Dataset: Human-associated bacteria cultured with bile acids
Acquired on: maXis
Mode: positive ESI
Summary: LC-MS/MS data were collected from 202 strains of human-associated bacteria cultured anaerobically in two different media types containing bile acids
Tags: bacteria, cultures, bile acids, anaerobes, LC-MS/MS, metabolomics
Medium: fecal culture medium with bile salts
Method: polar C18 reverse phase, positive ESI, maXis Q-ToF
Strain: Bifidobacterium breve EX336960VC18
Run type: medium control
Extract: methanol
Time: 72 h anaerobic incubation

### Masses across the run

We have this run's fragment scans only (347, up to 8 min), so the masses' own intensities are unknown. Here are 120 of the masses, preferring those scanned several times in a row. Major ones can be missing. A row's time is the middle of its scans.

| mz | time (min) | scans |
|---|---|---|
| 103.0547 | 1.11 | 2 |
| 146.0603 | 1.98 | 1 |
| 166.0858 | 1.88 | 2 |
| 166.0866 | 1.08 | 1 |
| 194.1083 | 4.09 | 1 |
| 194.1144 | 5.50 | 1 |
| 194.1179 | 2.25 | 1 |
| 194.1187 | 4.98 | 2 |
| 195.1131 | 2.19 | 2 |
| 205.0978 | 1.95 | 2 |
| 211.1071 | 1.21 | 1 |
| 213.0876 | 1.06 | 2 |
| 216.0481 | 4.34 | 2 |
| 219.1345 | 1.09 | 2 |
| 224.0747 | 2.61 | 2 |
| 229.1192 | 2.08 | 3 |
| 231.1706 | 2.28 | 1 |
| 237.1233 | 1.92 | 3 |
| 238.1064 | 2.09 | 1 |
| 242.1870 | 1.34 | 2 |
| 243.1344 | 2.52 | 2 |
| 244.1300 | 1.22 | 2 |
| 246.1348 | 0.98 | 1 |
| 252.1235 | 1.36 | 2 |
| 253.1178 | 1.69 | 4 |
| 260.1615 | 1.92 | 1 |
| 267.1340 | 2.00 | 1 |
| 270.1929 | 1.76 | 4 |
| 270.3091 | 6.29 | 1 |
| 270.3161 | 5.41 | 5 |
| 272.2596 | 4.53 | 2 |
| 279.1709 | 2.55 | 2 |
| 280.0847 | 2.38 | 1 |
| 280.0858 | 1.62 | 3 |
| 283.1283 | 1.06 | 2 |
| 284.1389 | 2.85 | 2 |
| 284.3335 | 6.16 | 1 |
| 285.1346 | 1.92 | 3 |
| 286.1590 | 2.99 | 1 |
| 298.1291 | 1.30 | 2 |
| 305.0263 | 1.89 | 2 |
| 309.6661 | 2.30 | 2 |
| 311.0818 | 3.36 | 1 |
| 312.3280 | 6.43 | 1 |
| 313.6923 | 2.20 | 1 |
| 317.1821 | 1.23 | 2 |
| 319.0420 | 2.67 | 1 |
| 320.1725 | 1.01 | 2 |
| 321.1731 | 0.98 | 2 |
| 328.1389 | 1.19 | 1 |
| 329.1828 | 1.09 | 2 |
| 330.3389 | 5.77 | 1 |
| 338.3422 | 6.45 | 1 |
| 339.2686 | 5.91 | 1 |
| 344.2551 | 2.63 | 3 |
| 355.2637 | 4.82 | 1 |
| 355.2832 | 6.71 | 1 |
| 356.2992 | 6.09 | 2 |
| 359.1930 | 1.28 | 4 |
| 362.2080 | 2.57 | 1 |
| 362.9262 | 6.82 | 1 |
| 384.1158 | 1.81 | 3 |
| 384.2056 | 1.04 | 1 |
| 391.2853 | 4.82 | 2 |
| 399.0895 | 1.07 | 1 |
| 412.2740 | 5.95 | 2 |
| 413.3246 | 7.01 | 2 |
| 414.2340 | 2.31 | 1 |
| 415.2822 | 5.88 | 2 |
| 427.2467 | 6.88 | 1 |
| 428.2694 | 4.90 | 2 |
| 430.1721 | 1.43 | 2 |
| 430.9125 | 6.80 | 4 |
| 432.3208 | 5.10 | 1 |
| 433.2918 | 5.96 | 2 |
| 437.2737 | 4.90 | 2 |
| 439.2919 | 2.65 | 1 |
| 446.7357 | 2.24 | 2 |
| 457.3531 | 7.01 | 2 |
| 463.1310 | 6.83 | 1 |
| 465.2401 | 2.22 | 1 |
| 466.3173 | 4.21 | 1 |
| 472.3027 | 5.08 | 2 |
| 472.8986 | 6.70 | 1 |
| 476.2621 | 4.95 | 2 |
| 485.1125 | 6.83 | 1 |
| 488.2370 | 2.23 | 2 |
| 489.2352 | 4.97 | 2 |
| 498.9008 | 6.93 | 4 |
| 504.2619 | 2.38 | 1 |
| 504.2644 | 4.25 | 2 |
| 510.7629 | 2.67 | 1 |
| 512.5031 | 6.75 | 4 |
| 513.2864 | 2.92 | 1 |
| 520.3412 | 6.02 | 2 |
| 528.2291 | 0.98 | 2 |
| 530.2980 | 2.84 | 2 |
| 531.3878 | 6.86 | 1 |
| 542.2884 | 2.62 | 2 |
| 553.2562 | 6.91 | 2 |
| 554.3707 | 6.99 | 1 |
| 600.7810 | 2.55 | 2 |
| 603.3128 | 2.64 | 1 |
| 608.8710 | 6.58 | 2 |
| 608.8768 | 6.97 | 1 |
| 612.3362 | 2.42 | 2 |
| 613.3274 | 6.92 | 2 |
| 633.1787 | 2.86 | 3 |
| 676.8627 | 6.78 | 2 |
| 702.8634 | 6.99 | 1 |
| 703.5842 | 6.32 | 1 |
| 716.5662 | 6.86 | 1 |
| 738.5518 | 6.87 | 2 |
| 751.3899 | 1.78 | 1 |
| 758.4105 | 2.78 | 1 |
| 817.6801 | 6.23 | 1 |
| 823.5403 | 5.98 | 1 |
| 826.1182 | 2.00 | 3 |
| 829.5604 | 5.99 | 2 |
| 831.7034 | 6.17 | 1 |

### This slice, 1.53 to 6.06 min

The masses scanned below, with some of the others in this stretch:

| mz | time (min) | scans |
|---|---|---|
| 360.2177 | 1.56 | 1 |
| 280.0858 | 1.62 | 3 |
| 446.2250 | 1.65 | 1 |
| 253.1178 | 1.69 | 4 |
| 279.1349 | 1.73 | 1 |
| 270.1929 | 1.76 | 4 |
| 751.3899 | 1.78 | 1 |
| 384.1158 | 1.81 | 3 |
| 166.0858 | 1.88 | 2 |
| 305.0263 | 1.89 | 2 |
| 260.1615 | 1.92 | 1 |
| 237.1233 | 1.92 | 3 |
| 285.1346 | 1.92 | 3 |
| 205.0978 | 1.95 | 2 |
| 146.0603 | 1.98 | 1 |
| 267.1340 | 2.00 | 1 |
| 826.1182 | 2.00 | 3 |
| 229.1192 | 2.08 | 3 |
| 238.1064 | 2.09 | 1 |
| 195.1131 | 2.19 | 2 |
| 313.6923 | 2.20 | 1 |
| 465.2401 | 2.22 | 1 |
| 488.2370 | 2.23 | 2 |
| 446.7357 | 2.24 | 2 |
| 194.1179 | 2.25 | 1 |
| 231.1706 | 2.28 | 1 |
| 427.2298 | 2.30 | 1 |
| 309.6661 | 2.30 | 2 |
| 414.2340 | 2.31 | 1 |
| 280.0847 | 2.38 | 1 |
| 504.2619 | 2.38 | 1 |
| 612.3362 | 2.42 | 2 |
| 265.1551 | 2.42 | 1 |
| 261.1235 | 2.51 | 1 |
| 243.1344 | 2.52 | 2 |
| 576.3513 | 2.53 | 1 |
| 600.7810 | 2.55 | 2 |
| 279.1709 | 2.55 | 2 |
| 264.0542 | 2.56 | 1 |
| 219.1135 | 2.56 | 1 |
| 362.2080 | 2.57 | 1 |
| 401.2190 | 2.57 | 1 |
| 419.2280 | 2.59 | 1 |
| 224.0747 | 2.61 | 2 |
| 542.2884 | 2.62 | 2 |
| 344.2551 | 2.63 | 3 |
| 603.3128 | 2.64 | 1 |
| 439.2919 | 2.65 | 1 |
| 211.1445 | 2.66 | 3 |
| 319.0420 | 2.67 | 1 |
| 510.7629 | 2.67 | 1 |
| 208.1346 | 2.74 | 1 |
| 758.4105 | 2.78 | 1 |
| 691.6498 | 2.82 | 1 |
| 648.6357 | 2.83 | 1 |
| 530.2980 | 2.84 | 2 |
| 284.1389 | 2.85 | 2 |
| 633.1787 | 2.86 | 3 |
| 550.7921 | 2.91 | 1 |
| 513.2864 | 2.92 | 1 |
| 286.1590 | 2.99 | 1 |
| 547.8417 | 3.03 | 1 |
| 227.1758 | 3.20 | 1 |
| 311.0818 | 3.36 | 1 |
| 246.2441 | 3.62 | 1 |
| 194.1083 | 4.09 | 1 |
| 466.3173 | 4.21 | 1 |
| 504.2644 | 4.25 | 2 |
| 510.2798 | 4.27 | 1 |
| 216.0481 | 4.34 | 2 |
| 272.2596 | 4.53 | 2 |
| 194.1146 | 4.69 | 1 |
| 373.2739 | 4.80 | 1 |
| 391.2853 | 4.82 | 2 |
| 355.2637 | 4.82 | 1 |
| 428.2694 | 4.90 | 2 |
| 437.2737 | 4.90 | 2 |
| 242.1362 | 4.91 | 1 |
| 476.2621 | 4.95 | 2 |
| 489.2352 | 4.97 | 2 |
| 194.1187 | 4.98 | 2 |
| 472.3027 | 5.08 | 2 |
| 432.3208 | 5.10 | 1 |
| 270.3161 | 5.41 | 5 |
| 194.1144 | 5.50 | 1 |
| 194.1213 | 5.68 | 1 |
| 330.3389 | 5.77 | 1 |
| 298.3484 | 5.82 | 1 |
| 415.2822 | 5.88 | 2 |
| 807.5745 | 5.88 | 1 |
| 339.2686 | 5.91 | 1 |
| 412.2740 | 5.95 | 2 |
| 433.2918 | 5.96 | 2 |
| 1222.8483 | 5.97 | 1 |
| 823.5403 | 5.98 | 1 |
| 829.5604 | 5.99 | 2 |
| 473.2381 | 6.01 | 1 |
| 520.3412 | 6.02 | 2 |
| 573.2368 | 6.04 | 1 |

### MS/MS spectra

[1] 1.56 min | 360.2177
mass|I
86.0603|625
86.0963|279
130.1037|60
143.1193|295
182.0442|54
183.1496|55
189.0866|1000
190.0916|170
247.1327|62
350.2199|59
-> Best ion formula, uncertain: C21H30NO4+. A better scan would help confirm this. Some main peaks are unassigned, so the spectrum may be mixed.

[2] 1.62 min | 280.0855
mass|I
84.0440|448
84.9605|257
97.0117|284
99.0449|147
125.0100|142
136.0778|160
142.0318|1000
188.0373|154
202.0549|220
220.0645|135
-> C10H18NO6S+; most likely C10H17NO6S as [M+H]+. No structure assigned. Likely class: Carboxylic acids and derivatives. A better scan would help confirm this.
Possible structures for C10H17NO6S [M+H]+ (probability): COC(=O)CCC(NC(CS)C(=O)O)C(=O)OC (in silico): 0.19; O=C(O)CCCC(NC(CCS)C(=O)O)C(=O)O: 0.03; not listed: 0.78
Peak assignments: 220.0645 C8H14NO4S+; 188.0373 C7H10NO3S+; 142.0318 C6H8NOS+; 125.0100 C5H3NO3+•; 99.0449 C5H7O2+; 84.0440 C4H6NO+

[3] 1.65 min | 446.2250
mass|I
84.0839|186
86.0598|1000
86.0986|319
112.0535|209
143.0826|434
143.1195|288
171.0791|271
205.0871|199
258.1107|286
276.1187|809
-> C18H32N5O8+; most likely C18H31N5O8 as [M+H]+. No structure assigned. A better scan would help confirm this.
Possible structures for C18H31N5O8 [M+H]+ (probability): CC(C)CC(NC(=O)CN)C(=O)N1CC(O)CC1C(=O)NCC(=O)NC(CO)C(=O)O (in silico): 0.07; CCC(C)C(NC(=O)CN)C(=O)N1CC(O)CC1C(=O)NCC(=O)NC(CO)C(=O)O (in silico): 0.03; not listed: 0.90
Peak assignments: 276.1187 C10H18N3O6+; 258.1107 C12H18O6+•; 171.0791 C10H9N3+•; 86.0598 C4H8NO+

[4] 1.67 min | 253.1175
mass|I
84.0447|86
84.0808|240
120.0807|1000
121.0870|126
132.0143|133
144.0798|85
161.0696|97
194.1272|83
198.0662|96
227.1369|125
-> Best ion formula, uncertain: C12H17N2O4+.
Peak assignments: 144.0798 C10H10N+; 120.0807 C8H10N+; 84.0808 C5H10N+; 84.0447 C4H6NO+

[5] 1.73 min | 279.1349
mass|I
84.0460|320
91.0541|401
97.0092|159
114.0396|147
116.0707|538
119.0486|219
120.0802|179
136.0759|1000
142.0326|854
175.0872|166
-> [M+H]+ of C14H18N2O4; a weak lead is tyrosyl-proline, NC(Cc1ccc(O)cc1)C(=O)N1CCCC1C(=O)O or something close to it. Likely class: Carboxylic acids and derivatives.
Possible structures for C14H18N2O4 [M+H]+ (probability): tyrosyl-proline, NC(Cc1ccc(O)cc1)C(=O)N1CCCC1C(=O)O: 0.10; not listed: 0.90
Peak assignments: 175.0872 C10H11N2O+; 136.0759 C8H10NO+; 120.0802 C8H10N+; 119.0486 C8H7O+; 116.0707 C5H10NO2+; 91.0541 C7H7+

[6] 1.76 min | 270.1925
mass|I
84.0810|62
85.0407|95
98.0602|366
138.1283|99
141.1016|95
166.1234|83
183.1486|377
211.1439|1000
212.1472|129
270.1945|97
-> [M+H]+ of C12H23N5O2; a weak lead is cyclo(L-Leu-Arg), CC(C)CC1NC(=O)C(CCCNC(=N)N)NC1=O or something close to it. Likely class: Carboxylic acids and derivatives.
Possible structures for C12H23N5O2 [M+H]+ (probability): cyclo(L-Leu-Arg), CC(C)CC1NC(=O)C(CCCNC(=N)N)NC1=O: 0.44; CCC(C)C1NC(=O)C(CCCNC(=N)N)NC1=O (in silico): 0.07; not listed: 0.49
Peak assignments: 270.1945 precursor; 211.1439 C11H19N2O2+; 183.1486 C10H19N2O+; 166.1234 C10H16NO+; 141.1016 C7H13N2O+; 138.1283 C9H16N+; 98.0602 C5H8NO+; 84.0810 C5H10N+

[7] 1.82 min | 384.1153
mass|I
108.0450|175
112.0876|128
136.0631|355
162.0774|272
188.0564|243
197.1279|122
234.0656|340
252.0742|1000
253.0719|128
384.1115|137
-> Likely S-N6-succinyladenosine, O=C(O)CC(Nc1ncnc2c1ncn2C1OC(CO)C(O)C1O)C(=O)O (C14H17N5O8, [M+H]+).
Possible structures for C14H17N5O8 [M+H]+ (probability): S-N6-succinyladenosine, O=C(O)CC(Nc1ncnc2c1ncn2C1OC(CO)C(O)C1O)C(=O)O: 0.79; not listed: 0.21
Peak assignments: 384.1115 precursor; 162.0774 C7H8N5+; 136.0631 C7H8N2O+•; 112.0876 C5H10N3+; 108.0450 C6H6NO+

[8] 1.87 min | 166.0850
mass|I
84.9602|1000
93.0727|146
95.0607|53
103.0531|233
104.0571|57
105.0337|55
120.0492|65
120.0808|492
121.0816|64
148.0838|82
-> Small ions: 120.0808 C8H10N+, 95.0607 C5H7N2+. Often a marker: 120.0808 (phenylalanine immonium); isomers are possible.

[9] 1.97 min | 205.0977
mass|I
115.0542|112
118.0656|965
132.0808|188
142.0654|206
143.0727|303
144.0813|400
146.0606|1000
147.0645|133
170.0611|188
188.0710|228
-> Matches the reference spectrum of Tryptophan. Formula C11H12N2O2, ion [M+H]+, structure C(=O)(O)C(N)Cc1c[nH]c2ccccc12. Class: Organoheterocyclic compounds / Indoles and derivatives.
Peak assignments: 188.0710 C11H10NO2+; 146.0606 C9H8NO+; 144.0813 C10H10N+; 143.0727 C10H9N+•; 142.0654 C10H8N+; 132.0808 C9H10N+ (piece *Cc1c[nH]c2ccccc12); 118.0656 C8H8N+ (piece *c1c[nH]c2ccccc12); 115.0542 C9H7+

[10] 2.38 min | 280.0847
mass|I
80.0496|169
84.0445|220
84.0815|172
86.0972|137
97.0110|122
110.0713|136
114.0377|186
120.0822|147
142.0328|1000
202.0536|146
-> C10H18NO6S+; most likely C10H17NO6S as [M+H]+. No structure assigned. Likely class: Carboxylic acids and derivatives.
Possible structures for C10H17NO6S [M+H]+ (probability): COC(=O)CCC(NC(CS)C(=O)O)C(=O)OC (in silico): 0.21; O=C(O)CCCC(NC(CCS)C(=O)O)C(=O)O: 0.03; not listed: 0.76
Peak assignments: 202.0536 C8H12NO3S+; 142.0328 C6H8NOS+; 114.0377 C5H8NS+; 97.0110 C5H5S+; 86.0972 C5H12N+; 84.0815 C5H10N+; 84.0445 C4H6NO+; 80.0496 C5H6N+

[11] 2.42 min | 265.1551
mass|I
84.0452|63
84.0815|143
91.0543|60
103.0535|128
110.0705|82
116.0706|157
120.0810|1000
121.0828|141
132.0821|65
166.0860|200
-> C14H21N2O3+; most likely C14H20N2O3 as [M+H]+. No structure assigned. Likely class: Carboxylic acids and derivatives.
Peak assignments: 166.0860 C9H12NO2+; 120.0810 C8H10N+; 116.0706 C5H10NO2+; 103.0535 C8H7+; 91.0543 C7H7+; 84.0815 C5H10N+; 84.0452 C4H6NO+

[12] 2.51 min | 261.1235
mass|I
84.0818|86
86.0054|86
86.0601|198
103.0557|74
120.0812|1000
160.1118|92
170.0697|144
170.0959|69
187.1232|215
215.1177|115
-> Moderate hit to cyclo(-L-Phe-D-6-Hyp), O=C1C(Cc2ccccc2)NC(=O)C2(O)CCCN12; C14H16N2O3 as [M+H]+. The formula is firmer than the structure. Class: Organic acids and derivatives / Carboxylic acids and derivatives.
Peak assignments: 215.1177 C13H15N2O+; 187.1232 C12H15N2+; 170.0959 C12H12N+; 160.1118 C11H14N+; 120.0812 C8H10N+; 86.0601 C4H8NO+

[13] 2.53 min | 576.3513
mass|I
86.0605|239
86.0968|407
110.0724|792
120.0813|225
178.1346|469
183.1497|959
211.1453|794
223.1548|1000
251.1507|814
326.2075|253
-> C28H46N7O6+; most likely C28H45N7O6 as [M+H]+. No structure assigned. Likely class: Polypeptides.
Possible structures for C28H45N7O6 [M+H]+ (probability): CC(C)CC(NC(=O)C1CCCN1C(=O)C(CC(C)C)NC(=O)C(N)Cc1cnc[nH]1)C(=O)N1CCCC1C(=O)O: 0.13; CCC(C)C(NC(=O)C1CCCN1C(=O)C(NC(=O)C(N)Cc1cnc[nH]1)C(C)CC)C(=O)N1CCCC1C(=O)O (in silico): 0.04; CCC(C)C(NC(=O)C(N)Cc1cnc[nH]1)C(=O)N1CCCC1C(=O)NC(CC(C)C)C(=O)N1CCCC1C(=O)O (in silico): 0.03; not listed: 0.80
Peak assignments: 251.1507 C12H19N4O2+; 211.1453 C11H19N2O2+; 183.1497 C10H19N2O+; 178.1346 C10H16N3+; 120.0813 C8H10N+; 86.0968 C5H12N+; 86.0605 C4H8NO+

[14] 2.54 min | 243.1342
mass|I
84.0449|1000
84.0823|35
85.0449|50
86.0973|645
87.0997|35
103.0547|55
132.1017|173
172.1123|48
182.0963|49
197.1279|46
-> Composition C11H19N2O4+; not identified further. Likely class: Carboxylic acids and derivatives.
Peak assignments: 197.1279 C10H17N2O2+; 132.1017 C6H14NO2+; 103.0547 C8H7+; 86.0973 C5H12N+; 84.0449 C4H6NO+

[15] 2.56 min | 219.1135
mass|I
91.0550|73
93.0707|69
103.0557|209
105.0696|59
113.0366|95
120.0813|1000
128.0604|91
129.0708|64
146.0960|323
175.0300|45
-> C12H15N2O2+; most likely C12H14N2O2 as [M+H]+. No structure assigned. Likely class: Carboxylic acids and derivatives.
Possible structures for C12H14N2O2 [M+H]+ (probability): Cyclo(L-Phe-Ala), CC1NC(=O)C(Cc2ccccc2)NC1=O: 0.45; not listed: 0.55
Peak assignments: 146.0960 C10H12N+; 129.0708 C10H9+; 120.0813 C8H10N+; 105.0696 C8H9+; 93.0707 C7H9+; 91.0550 C7H7+

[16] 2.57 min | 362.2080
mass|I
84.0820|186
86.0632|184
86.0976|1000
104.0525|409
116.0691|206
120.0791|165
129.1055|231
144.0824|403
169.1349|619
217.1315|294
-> Best ion formula, uncertain: C19H28N3O4+.

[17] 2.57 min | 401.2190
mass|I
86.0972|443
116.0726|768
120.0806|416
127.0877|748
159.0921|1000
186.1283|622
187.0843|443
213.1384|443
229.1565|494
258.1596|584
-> [M+H]+ of C21H28N4O4; a weak lead is CC(C)C(NC(=O)C(N)Cc1c[nH]c2ccccc12)C(=O)N1CCCC1C(=O)O or something close to it. Likely class: Carboxylic acids and derivatives.
Possible structures for C21H28N4O4 [M+H]+ (probability): CC(C)C(NC(=O)C(N)Cc1c[nH]c2ccccc12)C(=O)N1CCCC1C(=O)O: 0.39; not listed: 0.61
Peak assignments: 258.1596 C15H20N3O+; 229.1565 C14H19N3+•; 213.1384 C14H17N2+; 186.1283 C13H16N+; 159.0921 C10H11N2+; 120.0806 C8H10N+; 86.0972 C5H12N+

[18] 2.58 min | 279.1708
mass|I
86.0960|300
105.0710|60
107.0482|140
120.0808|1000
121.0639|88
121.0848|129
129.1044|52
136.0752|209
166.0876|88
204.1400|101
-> C15H23N2O3+; most likely C15H22N2O3 as [M+H]+. No structure assigned. Likely class: Carboxylic acids and derivatives. A better scan would help confirm this.
Possible structures for C15H22N2O3 [M+H]+ (probability): H-Leu-Phe-OH, CC(C)CC(N)C(=O)NC(Cc1ccccc1)C(=O)O: 0.08; H-Ile-Phe, CCC(C)C(N)C(=O)NC(Cc1ccccc1)C(=O)O: 0.07; not listed: 0.85
Peak assignments: 136.0752 C8H10NO+; 121.0639 C8H9O+; 120.0808 C8H10N+; 107.0482 C7H7O+; 86.0960 C5H12N+

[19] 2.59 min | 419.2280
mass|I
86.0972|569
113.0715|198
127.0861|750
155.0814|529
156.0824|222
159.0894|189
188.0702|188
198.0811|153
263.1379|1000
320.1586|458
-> C21H31N4O5+; most likely C21H30N4O5 as [M+H]+. No structure assigned. A better scan would help confirm this.
Possible structures for C21H30N4O5 [M+H]+ (probability): CC(C)C(N)C(=O)NCC(=O)N1CCCC1C(=O)NC(Cc1ccccc1)C(=O)O (in silico): 0.16; not listed: 0.84
Peak assignments: 320.1586 C16H22N3O4+; 263.1379 C14H19N2O3+; 188.0702 C11H10NO2+; 155.0814 C7H11N2O2+; 127.0861 C6H11N2O+; 113.0715 C5H9N2O+; 86.0972 C5H12N+

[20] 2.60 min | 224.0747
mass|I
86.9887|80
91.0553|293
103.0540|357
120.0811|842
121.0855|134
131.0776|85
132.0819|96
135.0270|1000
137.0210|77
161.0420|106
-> C11H14NO2S+; most likely C11H13NO2S as [M+H]+. No structure assigned. Likely class: Carboxylic acids and derivatives.
Possible structures for C11H13NO2S [M+H]+ (probability): 2-benzyl-1,3-thiazolidine-4-carboxylic acid, O=C(O)C1CSC(Cc2ccccc2)N1: 0.48; O=C(O)C(CS)N=CCc1ccccc1 (in silico): 0.04; not listed: 0.48
Peak assignments: 161.0420 C10H9S+; 135.0270 C8H7S+; 120.0811 C8H10N+; 103.0540 C8H7+

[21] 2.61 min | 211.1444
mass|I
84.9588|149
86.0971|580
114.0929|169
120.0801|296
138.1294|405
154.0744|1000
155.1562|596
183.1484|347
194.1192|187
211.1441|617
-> [M+H]+ of C11H18N2O2; a weak lead is Cyclo(proline-leucine), CC(C)CC1NC(=O)C2CCCN2C1=O or something close to it. Likely class: Carboxylic acids and derivatives.
Peak assignments: 211.1441 precursor; 183.1484 C10H19N2O+; 154.0744 C7H10N2O2+•; 120.0801 C8H10N+; 86.0971 C5H12N+

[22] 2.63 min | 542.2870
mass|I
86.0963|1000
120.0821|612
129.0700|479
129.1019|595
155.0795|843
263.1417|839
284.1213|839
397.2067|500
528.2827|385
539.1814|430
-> Small ions: 129.0700 C10H9+, 86.0963 C5H12N+. Often a marker: 86.0963 (leucine or isoleucine immonium); isomers are possible.

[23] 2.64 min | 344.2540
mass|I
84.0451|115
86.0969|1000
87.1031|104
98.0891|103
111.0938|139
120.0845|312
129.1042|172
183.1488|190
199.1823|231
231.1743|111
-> Best ion formula, uncertain: C17H34N3O4+.
Possible structures for C17H33N3O4 [M+H]+ (probability): Leu-Leu-Val, CC(C)CC(N)C(=O)NC(CC(C)C)C(=O)NC(C(=O)O)C(C)C: 0.06; Ile-Leu-Val, CCC(C)C(N)C(=O)NC(CC(C)C)C(=O)NC(C(=O)O)C(C)C: 0.05; Ile-Ile-Val, CCC(C)C(N)C(=O)NC(C(=O)NC(C(=O)O)C(C)C)C(C)CC: 0.05; not listed: 0.84
Peak assignments: 231.1743 C16H23O+; 183.1488 C10H19N2O+; 86.0969 C5H12N+; 84.0451 C4H6NO+

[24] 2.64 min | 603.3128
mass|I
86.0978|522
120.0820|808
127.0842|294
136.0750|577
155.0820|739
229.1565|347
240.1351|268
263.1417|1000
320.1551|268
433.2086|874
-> C29H43N6O8+; most likely C29H42N6O8 as [M+H]+. No structure assigned. Likely class: Carboxylic acids and derivatives. A better scan would help confirm this.
Peak assignments: 433.2086 C21H29N4O6+; 320.1551 C11H22N5O6+; 240.1351 C11H18N3O3+; 229.1565 C14H19N3+•; 155.0820 C7H11N2O2+; 136.0750 C8H10NO+

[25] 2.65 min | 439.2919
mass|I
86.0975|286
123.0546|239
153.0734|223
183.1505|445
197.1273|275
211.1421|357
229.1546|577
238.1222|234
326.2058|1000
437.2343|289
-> Best ion formula, uncertain: C22H39N4O5+.

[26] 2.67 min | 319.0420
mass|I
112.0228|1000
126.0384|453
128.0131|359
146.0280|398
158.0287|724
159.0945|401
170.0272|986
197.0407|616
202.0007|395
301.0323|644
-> Best ion formula, uncertain: C11H15N2O5S2+. A better scan would help confirm this.
Peak assignments: 301.0323 C11H13N2O4S2+; 170.0272 C7H8NO2S+; 146.0280 C5H8NO2S+

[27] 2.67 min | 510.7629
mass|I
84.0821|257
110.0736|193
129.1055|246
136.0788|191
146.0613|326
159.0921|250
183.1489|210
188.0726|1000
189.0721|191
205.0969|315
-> Unknown.

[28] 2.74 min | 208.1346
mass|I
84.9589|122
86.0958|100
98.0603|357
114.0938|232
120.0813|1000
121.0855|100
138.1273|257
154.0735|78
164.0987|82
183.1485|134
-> Composition C12H18NO2+; not identified further. A better scan would help confirm this.
Peak assignments: 138.1273 C9H16N+; 120.0813 C8H10N+; 98.0603 C5H8NO+; 86.0958 C5H12N+

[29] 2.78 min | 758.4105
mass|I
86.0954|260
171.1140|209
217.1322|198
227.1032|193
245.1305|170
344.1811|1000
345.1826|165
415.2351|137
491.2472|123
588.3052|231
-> C37H56N7O10+; most likely C37H55N7O10 as [M+H]+. No structure assigned. A better scan would help confirm this.
Possible structures for C37H55N7O10 [M+H]+ (probability): CC(NC(=O)C(N)C(C)C)C(=O)N1CCCC1C(=O)NC(Cc1ccccc1)C(=O)N1CCCC1C(=O)NC(CCC(=O)O)C(=O)NC(C(=O)O)C(C)C (in silico): 0.11; not listed: 0.89
Peak assignments: 415.2351 C22H31N4O4+; 86.0954 C5H12N+

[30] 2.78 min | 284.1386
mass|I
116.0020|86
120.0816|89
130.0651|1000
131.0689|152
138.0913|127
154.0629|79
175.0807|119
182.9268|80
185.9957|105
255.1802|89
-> C16H18N3O2+; most likely C16H17N3O2 as [M+H]+. No structure assigned.
Peak assignments: 138.0913 C8H12NO+; 130.0651 C9H8N+; 120.0816 C8H10N+

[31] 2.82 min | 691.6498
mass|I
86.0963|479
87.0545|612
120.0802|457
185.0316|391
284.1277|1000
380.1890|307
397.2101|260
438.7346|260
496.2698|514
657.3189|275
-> Small ions: 120.0802 C8H10N+, 87.0545 C3H7N2O+, 86.0963 C5H12N+. Often a marker: 120.0802 (phenylalanine immonium), 86.0963 (leucine or isoleucine immonium); isomers are possible.

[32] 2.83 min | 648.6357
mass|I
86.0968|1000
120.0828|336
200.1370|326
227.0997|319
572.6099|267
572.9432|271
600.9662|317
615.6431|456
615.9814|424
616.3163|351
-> Small ions: 86.0968 C5H12N+. Often a marker: 86.0968 (leucine or isoleucine immonium); isomers are possible.

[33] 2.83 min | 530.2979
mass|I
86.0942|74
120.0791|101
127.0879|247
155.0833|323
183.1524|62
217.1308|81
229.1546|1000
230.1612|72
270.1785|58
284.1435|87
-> C27H40N5O6+; most likely C27H39N5O6 as [M+H]+. No structure assigned.
Possible structures for C27H39N5O6 [M+H]+ (probability): CCC(C)C(NC(=O)C1CCCN1C(=O)C(Cc1ccccc1)NC(=O)C1CCCN1C(=O)CN)C(=O)O: 0.11; CC(C)CC(NC(=O)C1CCCN1C(=O)C(Cc1ccccc1)NC(=O)C1CCCN1C(=O)CN)C(=O)O: 0.08; CC=C(NC(=O)C(C)N)C(=O)NC(Cc1ccccc1)C(=O)N1CCCC1C(=O)NC(CC(C)C)C(=O)O (in silico): 0.06; CCC(C)C(NC(=O)C1CCCN1C(=O)C(Cc1ccccc1)NC(=O)CNC(=O)C1CCCN1)C(=O)O (in silico): 0.03; not listed: 0.72
Peak assignments: 284.1435 C21H18N+; 270.1785 C8H24N5O5+; 230.1612 C9H20N5O2+; 229.1546 C11H21N2O3+

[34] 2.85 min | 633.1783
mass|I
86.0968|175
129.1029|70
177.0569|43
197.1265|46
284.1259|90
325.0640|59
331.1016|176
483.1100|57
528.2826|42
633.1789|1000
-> Small ions: 129.1029 C6H13N2O+, 86.0968 C5H12N+. Often a marker: 86.0968 (leucine or isoleucine immonium); isomers are possible.

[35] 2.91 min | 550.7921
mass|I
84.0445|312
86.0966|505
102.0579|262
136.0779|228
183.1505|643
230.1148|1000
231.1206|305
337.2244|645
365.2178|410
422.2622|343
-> Small ions: 86.0966 C5H12N+, 84.0445 C4H6NO+. Often a marker: 86.0966 (leucine or isoleucine immonium), 84.0445 (glutamate or glutamine fragment); isomers are possible.

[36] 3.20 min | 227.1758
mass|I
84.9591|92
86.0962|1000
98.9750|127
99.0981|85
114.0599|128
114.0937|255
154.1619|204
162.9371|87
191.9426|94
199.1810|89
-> Composition C12H23N2O2+; not identified further. Likely class: Carboxylic acids and derivatives.
Possible structures for C12H22N2O2 [M+H]+ (probability): Cyclo(L-leucyl-leucyl), CC(C)CC1NC(=O)C(CC(C)C)NC1=O: 0.14; Cyclo-(Leu-Ile), CCC(C)C1N=C(O)C(CC(C)C)N=C1O: 0.12; not listed: 0.74
Peak assignments: 199.1810 C11H23N2O+; 86.0962 C5H12N+

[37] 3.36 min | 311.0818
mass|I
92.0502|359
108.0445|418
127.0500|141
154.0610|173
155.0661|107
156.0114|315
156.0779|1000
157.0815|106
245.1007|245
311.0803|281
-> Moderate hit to Sulfadimethoxine, S(=O)(=O)(Nc1cc(OC)nc(OC)n1)c1ccc(N)cc1; C12H14N4O4S as [M+H]+. The formula is firmer than the structure. Ambiguous: Sulfadoxine (COc1ncnc(NS(=O)(=O)c2ccc(N)cc2)c1OC) fits too. (Benzenoids > Benzene and substituted derivatives).
Peak assignments: 311.0803 precursor; 156.0114 C6H6NO2S+; 154.0610 C6H8N3O2+; 127.0500 C5H7N2O2+; 108.0445 C6H6NO+; 92.0502 C6H6N+

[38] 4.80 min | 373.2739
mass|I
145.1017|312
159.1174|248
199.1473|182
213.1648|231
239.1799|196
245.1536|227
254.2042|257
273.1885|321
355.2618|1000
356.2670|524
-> cholic acid, CC(CCC(=O)O)C1CCC2C3C(O)CC4CC(O)CCC4(C)C3CC(O)C12C or a close isomer (C24H40O5, [M+H-2H2O]+). Likely class: Steroids and steroid derivatives.
Possible structures for C24H40O5 [M+H-2H2O]+ (probability): cholic acid, CC(CCC(=O)O)C1CCC2C3C(O)CC4CC(O)CCC4(C)C3CC(O)C12C: 0.48; avicholic acid, CC(CCC(=O)O)C1C(O)CC2C3C(O)CC4CC(O)CCC4(C)C3CCC21C: 0.06; 3alpha,12alpha,15alpha-Trihydroxy-5beta-cholan-24-oic Acid, CC(CCC(=O)O)C1CC(O)C2C3CCC4CC(O)CCC4(C)C3CC(O)C12C: 0.04; CC(CCC(=O)O)C1CC2C3C(O)CC4CC(O)CCC4(C)C3CC(O)C2(C)C1: 0.04; not listed: 0.38
Peak assignments: 355.2618 C24H35O2+; 254.2042 C19H26+•; 245.1536 C16H21O2+; 239.1799 C18H23+; 213.1648 C16H21+; 199.1473 C15H19+; 159.1174 C12H15+; 145.1017 C11H13+

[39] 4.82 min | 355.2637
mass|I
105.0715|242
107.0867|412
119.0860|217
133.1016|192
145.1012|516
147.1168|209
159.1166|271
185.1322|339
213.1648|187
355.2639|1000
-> Composition C24H35O2+; not identified further. Likely class: Steroids and steroid derivatives.
Possible structures for C24H38O4 [M+H-2H2O]+ (probability): Apocholic acid, CC(CCC(=O)O)C1CCC2=C3CCC4CC(O)CCC4(C)C3CC(O)C21C: 0.09; 7alpha,12alpha-Dihydroxy-5beta-chol-3-en-24-oic Acid, CC(CCC(=O)O)C1CCC2C3C(O)CC4C=CCCC4(C)C3CC(O)C12C: 0.06; CC(CCC(=O)O)=C1CCC2C3C(O)CC4CC(O)CCC4(C)C3CCC12C: 0.04; not listed: 0.81
Peak assignments: 355.2639 precursor; 213.1648 C16H21+; 185.1322 C14H17+; 159.1166 C12H15+; 147.1168 C11H15+; 145.1012 C11H13+; 133.1016 C10H13+; 119.0860 C9H11+

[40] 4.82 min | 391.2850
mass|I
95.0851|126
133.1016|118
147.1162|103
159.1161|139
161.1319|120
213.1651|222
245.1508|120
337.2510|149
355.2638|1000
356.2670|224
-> Composition C24H39O4+; not identified further. Likely class: Steroids and steroid derivatives.
Peak assignments: 355.2638 C24H35O2+; 337.2510 C24H33O+; 161.1319 C12H17+; 159.1161 C12H15+; 147.1162 C11H15+; 133.1016 C10H13+; 95.0851 C7H11+

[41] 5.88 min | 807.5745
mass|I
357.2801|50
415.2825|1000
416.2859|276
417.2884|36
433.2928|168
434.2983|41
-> Composition C48H80NaO8+; not identified further. Likely class: Steroids and steroid derivatives.
Peak assignments: 357.2801 C24H37O2+

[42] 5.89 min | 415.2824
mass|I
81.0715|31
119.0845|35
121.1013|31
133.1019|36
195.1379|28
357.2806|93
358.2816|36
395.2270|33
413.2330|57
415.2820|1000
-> Likely Deoxycholic acid, CC(CCC(=O)O)C1CCC2C3CCC4CC(O)CCC4(C)C3CC(O)C12C or a close isomer (C24H40O4, [M+Na]+). Likely class: Steroids and steroid derivatives.
Possible structures for C24H40O4 [M+Na]+ (probability): Deoxycholic acid, CC(CCC(=O)O)C1CCC2C3CCC4CC(O)CCC4(C)C3CC(O)C12C: 0.32; CC(CCC(=O)O)C1CCC2C3CCC4CC(O)CCC4(C)C3C(O)CC12C: 0.08; CC(CCC(=O)O)C1CC(O)C2C3CCC4CC(O)CCC4(C)C3CCC12C: 0.04; Avideoxycholic acid, CC(CCC(=O)O)C1C(O)CC2C3CCC4CC(O)CCC4(C)C3CCC21C: 0.04; 1beta,3alpha-Dihydroxy-5beta-cholan-24-oic Acid, CC(CCC(=O)O)C1CCC2C3CCC4CC(O)CC(O)C4(C)C3CCC12C: 0.03; not listed: 0.49
Peak assignments: 415.2820 precursor; 357.2806 C24H37O2+; 195.1379 C12H19O2+; 133.1019 C10H13+; 121.1013 C9H13+; 119.0845 C9H11+

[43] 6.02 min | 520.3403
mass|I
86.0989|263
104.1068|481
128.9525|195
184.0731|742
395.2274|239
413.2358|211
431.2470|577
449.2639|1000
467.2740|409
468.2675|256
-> [M+H]+ of LPC 18:2, C26H50NO7P (rule-based lipid annotation). The chain is known only by its carbons and double bonds.
Peak assignments: 449.2639 C22H42O7P+; 184.0731 C5H15NO4P+; 104.1068 C5H14NO+

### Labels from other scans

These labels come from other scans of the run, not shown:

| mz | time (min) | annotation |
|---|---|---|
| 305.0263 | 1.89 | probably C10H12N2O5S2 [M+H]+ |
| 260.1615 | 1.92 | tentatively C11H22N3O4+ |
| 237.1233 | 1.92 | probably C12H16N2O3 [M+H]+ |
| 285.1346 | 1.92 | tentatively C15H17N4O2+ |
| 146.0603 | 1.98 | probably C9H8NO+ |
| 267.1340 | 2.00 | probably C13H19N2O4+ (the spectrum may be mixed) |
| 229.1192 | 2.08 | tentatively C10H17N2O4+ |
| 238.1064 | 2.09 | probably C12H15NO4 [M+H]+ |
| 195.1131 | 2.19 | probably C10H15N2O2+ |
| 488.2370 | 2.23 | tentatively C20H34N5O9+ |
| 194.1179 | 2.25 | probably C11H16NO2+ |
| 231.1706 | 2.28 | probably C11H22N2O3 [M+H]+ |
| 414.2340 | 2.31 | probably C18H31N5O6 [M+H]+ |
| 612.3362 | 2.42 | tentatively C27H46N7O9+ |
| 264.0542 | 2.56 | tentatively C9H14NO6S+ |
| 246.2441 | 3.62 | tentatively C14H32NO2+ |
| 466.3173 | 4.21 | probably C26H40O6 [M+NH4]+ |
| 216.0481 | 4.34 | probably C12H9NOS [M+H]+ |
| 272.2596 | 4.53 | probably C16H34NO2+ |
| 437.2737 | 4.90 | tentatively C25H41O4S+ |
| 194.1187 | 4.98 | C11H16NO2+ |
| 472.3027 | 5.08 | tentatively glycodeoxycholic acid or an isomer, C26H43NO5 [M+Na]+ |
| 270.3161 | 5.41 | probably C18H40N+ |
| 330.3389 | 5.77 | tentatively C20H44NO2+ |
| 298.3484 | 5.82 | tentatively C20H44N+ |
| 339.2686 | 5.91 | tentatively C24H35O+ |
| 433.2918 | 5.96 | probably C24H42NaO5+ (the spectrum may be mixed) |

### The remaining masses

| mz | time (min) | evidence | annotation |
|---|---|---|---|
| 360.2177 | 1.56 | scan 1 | tentatively C21H30NO4+ (the spectrum may be mixed) |
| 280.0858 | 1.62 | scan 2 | probably C10H17NO6S [M+H]+ |
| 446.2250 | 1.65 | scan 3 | probably C18H31N5O8 [M+H]+ |
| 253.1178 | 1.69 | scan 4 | tentatively C12H17N2O4+ |
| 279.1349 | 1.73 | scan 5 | tentatively tyrosyl-proline or an isomer, C14H18N2O4 [M+H]+ |
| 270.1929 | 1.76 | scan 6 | tentatively cyclo(L-Leu-Arg) or an isomer, C12H23N5O2 [M+H]+ |
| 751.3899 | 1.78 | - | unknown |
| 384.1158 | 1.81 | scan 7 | likely S-N6-succinyladenosine, C14H17N5O8 [M+H]+ |
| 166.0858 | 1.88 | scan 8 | unknown |
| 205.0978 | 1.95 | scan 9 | putatively Tryptophan, C11H12N2O2 [M+H]+ |
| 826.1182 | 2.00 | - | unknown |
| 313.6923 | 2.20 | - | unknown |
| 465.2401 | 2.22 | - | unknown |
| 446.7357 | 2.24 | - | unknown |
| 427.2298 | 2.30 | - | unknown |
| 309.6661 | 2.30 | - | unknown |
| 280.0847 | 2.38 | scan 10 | probably C10H17NO6S [M+H]+ |
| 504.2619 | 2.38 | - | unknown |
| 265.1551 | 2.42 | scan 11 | probably C14H20N2O3 [M+H]+ |
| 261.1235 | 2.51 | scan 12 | tentatively cyclo(-L-Phe-D-6-Hyp) or an isomer, C14H16N2O3 [M+H]+ |
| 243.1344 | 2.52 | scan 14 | C11H19N2O4+ |
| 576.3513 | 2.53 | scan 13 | probably C28H45N7O6 [M+H]+ |
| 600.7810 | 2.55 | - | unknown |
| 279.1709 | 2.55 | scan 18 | probably C15H22N2O3 [M+H]+ |
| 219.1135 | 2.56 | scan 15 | probably C12H14N2O2 [M+H]+ |
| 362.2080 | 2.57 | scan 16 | tentatively C19H28N3O4+ |
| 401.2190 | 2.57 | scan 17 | tentatively CC(C)C(NC(=O)C(N)Cc1c[nH]c2ccccc12)C(=O)N1CCCC1C(=O)O or an isomer, C21H28N4O4 [M+H]+ |
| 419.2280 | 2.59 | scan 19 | probably C21H30N4O5 [M+H]+ |
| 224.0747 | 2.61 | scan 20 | probably C11H13NO2S [M+H]+ |
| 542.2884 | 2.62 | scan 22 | unknown |
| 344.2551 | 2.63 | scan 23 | tentatively C17H34N3O4+ |
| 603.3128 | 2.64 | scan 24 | probably C29H42N6O8 [M+H]+ |
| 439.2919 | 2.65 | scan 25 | tentatively C22H39N4O5+ |
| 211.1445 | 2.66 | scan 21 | tentatively Cyclo(proline-leucine) or an isomer, C11H18N2O2 [M+H]+ |
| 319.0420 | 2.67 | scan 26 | tentatively C11H15N2O5S2+ |
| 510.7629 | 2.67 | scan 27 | unknown |
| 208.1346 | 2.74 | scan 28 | probably C12H18NO2+ |
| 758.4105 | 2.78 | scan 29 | probably C37H55N7O10 [M+H]+ |
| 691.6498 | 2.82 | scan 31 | unknown |
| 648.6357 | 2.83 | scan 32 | unknown |
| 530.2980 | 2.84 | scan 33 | probably C27H39N5O6 [M+H]+ |
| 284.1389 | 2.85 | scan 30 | probably C16H17N3O2 [M+H]+ |
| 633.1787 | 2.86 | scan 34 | unknown |
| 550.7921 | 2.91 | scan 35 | unknown |
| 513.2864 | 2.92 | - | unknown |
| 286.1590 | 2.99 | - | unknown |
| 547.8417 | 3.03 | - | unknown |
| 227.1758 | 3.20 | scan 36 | C12H23N2O2+ |
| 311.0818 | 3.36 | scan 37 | tentatively Sulfadimethoxine or an isomer, C12H14N4O4S [M+H]+, often an added standard |
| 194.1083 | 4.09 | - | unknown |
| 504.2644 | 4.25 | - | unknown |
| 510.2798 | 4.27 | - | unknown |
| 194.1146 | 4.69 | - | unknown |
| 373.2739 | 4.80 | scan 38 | cholic acid or an isomer, C24H40O5 [M+H-2H2O]+ |
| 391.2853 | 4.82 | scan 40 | C24H39O4+ |
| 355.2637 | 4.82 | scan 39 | C24H35O2+ |
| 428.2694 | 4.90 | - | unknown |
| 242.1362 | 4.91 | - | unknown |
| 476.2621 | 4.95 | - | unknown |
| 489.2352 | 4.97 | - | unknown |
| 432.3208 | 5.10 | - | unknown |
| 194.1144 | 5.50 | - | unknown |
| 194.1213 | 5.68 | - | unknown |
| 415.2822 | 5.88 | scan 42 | likely Deoxycholic acid or an isomer, C24H40O4 [M+Na]+ |
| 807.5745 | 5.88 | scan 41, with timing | probably [2M+Na]+ of the molecule that gives 415.2822 (likely Deoxycholic acid or an isomer) |
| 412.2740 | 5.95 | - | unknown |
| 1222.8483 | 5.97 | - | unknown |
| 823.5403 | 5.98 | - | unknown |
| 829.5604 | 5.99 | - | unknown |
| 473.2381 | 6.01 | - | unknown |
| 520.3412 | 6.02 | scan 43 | LPC 18:2, C26H50NO7P [M+H]+ |
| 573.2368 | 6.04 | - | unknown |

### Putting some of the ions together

- At 5.88 min, 2 masses probably come from one molecule, likely Deoxycholic acid or an isomer (C24H40O4): 415.2822 [M+Na]+ and 807.5745 [2M+Na]+.